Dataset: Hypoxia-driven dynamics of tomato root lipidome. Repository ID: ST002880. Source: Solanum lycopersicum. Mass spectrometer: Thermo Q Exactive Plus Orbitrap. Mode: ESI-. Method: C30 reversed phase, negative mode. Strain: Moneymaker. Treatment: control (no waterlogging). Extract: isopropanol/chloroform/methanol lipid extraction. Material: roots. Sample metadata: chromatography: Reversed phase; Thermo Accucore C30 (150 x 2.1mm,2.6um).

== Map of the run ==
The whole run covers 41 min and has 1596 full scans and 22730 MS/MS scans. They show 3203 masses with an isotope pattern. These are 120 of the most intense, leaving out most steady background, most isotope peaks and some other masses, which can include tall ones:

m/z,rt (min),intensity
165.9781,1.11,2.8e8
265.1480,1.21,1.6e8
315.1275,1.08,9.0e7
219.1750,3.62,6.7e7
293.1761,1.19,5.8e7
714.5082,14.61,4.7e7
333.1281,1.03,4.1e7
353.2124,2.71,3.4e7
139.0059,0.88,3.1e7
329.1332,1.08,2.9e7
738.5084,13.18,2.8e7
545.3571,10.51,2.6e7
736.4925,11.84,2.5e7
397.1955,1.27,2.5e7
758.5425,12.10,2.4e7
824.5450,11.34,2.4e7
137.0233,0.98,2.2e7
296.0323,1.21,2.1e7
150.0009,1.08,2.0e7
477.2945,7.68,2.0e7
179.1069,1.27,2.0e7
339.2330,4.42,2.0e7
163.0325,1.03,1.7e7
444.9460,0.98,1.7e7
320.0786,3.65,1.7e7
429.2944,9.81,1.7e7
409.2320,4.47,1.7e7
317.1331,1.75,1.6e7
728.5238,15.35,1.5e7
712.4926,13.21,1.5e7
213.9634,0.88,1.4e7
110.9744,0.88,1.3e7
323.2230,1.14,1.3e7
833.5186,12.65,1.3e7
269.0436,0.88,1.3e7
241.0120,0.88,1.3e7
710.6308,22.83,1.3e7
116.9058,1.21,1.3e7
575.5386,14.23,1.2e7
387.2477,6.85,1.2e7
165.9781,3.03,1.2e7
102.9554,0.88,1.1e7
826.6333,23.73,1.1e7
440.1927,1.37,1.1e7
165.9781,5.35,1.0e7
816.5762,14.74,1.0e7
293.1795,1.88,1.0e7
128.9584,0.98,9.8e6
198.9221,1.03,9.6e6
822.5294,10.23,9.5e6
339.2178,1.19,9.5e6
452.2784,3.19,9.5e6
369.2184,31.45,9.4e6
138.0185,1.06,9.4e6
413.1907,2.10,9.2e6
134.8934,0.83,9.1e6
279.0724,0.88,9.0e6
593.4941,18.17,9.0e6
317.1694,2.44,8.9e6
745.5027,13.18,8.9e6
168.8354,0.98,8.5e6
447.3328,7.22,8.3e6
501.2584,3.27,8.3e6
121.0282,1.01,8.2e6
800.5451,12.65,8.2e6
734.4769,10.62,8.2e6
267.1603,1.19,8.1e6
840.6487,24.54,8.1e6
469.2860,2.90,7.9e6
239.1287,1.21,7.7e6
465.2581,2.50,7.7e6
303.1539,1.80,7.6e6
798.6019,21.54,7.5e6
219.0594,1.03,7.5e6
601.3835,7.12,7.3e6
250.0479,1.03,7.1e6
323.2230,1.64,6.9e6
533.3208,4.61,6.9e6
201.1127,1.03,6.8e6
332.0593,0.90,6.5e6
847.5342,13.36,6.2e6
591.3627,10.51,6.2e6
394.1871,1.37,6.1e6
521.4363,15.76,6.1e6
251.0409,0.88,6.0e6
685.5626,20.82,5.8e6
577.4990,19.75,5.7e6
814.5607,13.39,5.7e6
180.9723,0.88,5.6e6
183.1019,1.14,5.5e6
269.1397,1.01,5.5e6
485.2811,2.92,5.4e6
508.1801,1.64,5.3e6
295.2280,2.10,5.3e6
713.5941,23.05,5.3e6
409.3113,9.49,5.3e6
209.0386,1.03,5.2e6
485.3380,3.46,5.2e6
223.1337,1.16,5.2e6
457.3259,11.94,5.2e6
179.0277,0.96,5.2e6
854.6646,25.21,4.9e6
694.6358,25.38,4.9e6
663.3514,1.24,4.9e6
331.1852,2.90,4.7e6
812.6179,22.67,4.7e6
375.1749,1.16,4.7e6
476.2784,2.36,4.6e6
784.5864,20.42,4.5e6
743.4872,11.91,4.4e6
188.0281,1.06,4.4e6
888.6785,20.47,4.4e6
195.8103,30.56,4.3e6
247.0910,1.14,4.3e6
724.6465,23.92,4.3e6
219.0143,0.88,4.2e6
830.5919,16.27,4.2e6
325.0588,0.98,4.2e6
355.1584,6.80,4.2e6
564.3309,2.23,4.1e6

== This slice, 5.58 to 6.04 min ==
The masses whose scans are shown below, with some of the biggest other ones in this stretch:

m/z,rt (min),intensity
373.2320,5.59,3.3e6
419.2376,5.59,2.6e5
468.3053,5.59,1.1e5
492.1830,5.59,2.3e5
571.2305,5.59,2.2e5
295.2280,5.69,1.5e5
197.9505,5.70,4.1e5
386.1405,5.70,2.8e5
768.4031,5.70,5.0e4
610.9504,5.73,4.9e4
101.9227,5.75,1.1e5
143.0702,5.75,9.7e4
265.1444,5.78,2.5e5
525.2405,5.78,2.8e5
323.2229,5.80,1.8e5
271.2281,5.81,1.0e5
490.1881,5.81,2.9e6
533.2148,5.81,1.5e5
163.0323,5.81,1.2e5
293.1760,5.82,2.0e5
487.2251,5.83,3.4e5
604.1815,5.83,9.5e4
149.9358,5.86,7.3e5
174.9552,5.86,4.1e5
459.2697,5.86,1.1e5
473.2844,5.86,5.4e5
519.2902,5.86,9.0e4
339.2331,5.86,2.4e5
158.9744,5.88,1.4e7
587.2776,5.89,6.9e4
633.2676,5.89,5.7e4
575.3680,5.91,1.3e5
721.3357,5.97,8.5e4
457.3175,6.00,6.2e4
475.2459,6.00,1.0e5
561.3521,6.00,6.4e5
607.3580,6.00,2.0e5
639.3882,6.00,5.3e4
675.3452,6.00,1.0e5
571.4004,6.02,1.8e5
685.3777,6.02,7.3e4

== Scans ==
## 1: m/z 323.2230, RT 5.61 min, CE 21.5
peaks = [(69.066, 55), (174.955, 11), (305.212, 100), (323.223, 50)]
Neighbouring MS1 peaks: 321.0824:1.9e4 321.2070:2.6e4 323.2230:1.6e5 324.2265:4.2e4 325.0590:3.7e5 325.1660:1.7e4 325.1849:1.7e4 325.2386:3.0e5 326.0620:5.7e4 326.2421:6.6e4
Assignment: The ion is C19H31O4-. Estimated probability 0.93.
Peak formulas, by exact mass:
- 305.212 C19H29O3-
- 323.223 C19H31O4- precursor

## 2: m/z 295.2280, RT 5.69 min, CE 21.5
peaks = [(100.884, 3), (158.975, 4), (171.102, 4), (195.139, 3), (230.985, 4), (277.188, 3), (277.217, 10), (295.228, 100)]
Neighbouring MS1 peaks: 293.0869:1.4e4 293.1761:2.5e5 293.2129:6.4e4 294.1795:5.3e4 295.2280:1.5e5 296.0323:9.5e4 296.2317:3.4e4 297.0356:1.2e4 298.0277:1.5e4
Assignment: The ion is C18H31O3-. Estimated probability 1.00.
Peak formulas, by exact mass:
- 171.102 C9H15O3-
- 195.139 C12H19O2-
- 277.217 C18H29O2-
- 295.228 C18H31O3- precursor

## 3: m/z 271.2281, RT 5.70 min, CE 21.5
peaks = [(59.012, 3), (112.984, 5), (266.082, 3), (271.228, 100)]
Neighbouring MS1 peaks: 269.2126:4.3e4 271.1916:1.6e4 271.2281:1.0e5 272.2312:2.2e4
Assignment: Ion formula probably C16H31O3-.

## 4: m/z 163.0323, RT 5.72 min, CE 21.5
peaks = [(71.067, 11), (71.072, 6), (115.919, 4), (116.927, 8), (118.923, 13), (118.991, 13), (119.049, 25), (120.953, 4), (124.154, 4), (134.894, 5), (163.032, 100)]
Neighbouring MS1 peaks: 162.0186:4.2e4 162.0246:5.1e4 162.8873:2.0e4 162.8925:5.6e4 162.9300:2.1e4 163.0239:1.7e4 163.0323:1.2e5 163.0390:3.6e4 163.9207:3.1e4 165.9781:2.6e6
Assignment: Reads as inorganic or metal-containing ion. Estimated probability 0.80. The spectrum may be mixed.

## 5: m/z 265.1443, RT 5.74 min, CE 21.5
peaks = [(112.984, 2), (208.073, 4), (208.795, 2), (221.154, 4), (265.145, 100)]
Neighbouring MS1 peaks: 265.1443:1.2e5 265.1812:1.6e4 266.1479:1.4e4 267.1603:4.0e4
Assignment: C15H21O4-; most likely C15H22O4 as [M-H]-. No structure assigned. Estimated probability 0.77.
Peak formulas, by exact mass:
- 208.073 C11H12O4-•
- 221.154 C14H21O2-
- 265.145 C15H21O4- precursor

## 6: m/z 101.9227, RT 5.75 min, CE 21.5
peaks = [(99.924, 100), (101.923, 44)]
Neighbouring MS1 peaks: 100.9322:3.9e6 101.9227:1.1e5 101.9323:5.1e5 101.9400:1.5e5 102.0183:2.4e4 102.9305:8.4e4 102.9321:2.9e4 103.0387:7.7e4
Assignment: Reads as inorganic or metal-containing ion. Estimated probability 0.65. The spectrum may be mixed.

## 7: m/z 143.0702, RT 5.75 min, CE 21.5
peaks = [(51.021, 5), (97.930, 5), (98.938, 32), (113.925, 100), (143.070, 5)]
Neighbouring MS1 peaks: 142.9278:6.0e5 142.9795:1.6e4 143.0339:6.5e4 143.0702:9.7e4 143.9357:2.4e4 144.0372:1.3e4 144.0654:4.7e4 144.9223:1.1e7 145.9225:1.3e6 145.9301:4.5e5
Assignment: Reads as inorganic or metal-containing ion. Estimated probability 0.80. The spectrum may be mixed.

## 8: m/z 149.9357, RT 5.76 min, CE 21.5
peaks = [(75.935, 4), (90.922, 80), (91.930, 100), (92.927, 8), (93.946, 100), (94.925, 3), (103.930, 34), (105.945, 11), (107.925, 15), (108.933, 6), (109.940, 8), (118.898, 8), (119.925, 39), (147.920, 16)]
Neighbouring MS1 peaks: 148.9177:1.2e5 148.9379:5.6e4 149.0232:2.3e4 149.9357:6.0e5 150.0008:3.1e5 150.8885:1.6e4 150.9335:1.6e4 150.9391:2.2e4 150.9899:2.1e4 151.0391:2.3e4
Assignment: Reads as inorganic or metal-containing ion. Estimated probability 0.80.

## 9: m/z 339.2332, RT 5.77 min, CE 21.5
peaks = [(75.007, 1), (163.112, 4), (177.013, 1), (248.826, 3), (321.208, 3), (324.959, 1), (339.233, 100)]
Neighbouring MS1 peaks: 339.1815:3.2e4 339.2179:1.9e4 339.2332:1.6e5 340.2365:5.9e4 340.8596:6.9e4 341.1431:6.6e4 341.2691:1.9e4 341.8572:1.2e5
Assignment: [M-H]- of C23H32O2; probably 2,2`-Methylenebis(6-tert-butyl-p-cresol), Cc1cc(Cc2cc(C)cc(C(C)(C)C)c2O)c(O)c(C(C)(C)C)c1 or a near isomer.

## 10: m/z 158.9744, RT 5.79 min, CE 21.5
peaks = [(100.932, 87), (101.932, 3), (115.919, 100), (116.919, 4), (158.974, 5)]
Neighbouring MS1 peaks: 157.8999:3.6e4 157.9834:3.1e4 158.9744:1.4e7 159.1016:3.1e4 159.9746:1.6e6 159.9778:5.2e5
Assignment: Reads as inorganic or metal-containing ion. Estimated probability 0.80.

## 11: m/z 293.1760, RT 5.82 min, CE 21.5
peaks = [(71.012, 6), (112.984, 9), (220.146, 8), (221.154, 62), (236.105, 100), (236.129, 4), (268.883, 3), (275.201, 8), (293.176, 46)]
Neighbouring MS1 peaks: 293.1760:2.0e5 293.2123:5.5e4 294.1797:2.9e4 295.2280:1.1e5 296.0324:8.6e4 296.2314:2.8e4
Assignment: C17H25O4-; most likely C17H26O4 as [M-H]-. No structure assigned. Estimated probability 0.98.
Peak formulas, by exact mass:
- 221.154 C14H21O2-
- 236.105 C13H16O4-•
- 293.176 C17H25O4- precursor
Possible structures for C17H26O4 [M-H]- (probability):
- CC(C)(C)C1=CC(O)(CCC(=O)O)C=C(C(C)(C)C)C1=O (0.37)
- CCOC(=O)C1=CC(O)(C(C)(C)C)C(=O)C(C(C)(C)C)=C1 (0.04)
- (3,5-ditert-butyl-4-hydroxyphenyl) 3-hydroxypropanoate, CC(C)(C)c1cc(OC(=O)CCO)cc(C(C)(C)C)c1O (0.04)
- something else (0.55)

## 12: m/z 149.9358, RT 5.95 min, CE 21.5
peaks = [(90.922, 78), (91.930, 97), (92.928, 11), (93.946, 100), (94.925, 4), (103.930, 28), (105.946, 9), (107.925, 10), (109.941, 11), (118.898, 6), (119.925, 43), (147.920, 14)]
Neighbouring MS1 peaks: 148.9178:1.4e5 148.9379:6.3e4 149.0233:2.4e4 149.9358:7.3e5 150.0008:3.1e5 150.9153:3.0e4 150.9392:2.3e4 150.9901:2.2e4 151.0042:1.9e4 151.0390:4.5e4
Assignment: Reads as inorganic or metal-containing ion. Estimated probability 0.80.

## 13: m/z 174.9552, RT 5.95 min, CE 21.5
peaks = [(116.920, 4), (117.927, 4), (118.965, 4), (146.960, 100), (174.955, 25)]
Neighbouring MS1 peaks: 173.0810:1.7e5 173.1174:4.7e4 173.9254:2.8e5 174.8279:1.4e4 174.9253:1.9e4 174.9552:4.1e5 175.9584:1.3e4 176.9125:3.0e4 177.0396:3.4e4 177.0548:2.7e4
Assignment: Reads as inorganic or metal-containing ion. A better scan would help confirm this. Estimated probability 0.78.

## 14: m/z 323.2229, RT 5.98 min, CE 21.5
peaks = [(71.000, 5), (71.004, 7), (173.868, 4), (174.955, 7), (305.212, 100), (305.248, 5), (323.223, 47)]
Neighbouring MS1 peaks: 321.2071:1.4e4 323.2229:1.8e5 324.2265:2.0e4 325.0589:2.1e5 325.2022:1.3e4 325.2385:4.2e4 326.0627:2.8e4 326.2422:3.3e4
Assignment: The ion is C19H31O4-. Estimated probability 0.99.
Peak formulas, by exact mass:
- 305.212 C19H29O3-
- 323.223 C19H31O4- precursor

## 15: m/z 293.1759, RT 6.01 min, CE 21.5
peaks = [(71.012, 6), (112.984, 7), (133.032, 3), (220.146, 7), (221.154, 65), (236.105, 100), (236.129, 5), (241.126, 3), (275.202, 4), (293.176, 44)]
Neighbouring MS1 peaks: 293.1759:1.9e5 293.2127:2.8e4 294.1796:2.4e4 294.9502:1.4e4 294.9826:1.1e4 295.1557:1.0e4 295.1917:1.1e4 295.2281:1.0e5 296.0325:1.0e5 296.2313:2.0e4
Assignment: C17H25O4-; most likely C17H26O4 as [M-H]-. No structure assigned. Estimated probability 0.98.
Peak formulas, by exact mass:
- 221.154 C14H21O2-
- 236.105 C13H16O4-•
- 293.176 C17H25O4- precursor
Possible structures for C17H26O4 [M-H]- (probability):
- CC(C)(C)C1=CC(O)(CCC(=O)O)C=C(C(C)(C)C)C1=O (0.37)
- CCOC(=O)C1=CC(O)(C(C)(C)C)C(=O)C(C(C)(C)C)=C1 (0.04)
- (3,5-ditert-butyl-4-hydroxyphenyl) 3-hydroxypropanoate, CC(C)(C)c1cc(OC(=O)CCO)cc(C(C)(C)C)c1O (0.04)
- something else (0.55)

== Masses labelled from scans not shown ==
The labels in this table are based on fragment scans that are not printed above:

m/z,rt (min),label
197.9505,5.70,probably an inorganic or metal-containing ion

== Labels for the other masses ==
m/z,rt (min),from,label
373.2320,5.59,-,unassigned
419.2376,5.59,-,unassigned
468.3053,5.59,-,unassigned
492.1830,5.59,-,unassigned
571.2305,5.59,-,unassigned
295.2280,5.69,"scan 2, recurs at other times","C18H31O3- (perhaps background, or a peak's tail)"
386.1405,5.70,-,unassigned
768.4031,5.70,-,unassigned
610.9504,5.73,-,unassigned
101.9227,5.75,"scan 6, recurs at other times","probably an inorganic or metal-containing ion (perhaps background, or a peak's tail)"
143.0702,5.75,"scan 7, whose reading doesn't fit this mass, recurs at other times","unassigned (perhaps background, or a peak's tail)"
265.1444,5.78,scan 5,probably C15H22O4 [M-H]-
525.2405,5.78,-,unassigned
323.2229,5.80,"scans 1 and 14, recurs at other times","C19H31O4- (perhaps background, or a peak's tail)"
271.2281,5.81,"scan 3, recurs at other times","tentatively C16H31O3- (perhaps background, or a peak's tail)"
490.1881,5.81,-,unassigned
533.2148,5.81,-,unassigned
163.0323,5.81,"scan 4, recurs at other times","probably an inorganic or metal-containing ion (perhaps background, or a peak's tail)"
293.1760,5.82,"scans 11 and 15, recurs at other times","probably C17H26O4 [M-H]- (perhaps background, or a peak's tail)"
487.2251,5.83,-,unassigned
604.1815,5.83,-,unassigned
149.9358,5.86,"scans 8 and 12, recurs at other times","probably an inorganic or metal-containing ion (perhaps background, or a peak's tail)"
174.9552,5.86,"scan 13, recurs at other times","probably an inorganic or metal-containing ion (perhaps background, or a peak's tail)"
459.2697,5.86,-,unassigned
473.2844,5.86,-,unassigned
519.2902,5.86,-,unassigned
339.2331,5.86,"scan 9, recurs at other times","likely 2,2`-Methylenebis(6-tert-butyl-p-cresol) or an isomer, C23H32O2 [M-H]-, usually a lab contaminant (perhaps background, or a peak's tail)"
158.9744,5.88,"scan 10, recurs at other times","probably an inorganic or metal-containing ion (perhaps background, or a peak's tail)"
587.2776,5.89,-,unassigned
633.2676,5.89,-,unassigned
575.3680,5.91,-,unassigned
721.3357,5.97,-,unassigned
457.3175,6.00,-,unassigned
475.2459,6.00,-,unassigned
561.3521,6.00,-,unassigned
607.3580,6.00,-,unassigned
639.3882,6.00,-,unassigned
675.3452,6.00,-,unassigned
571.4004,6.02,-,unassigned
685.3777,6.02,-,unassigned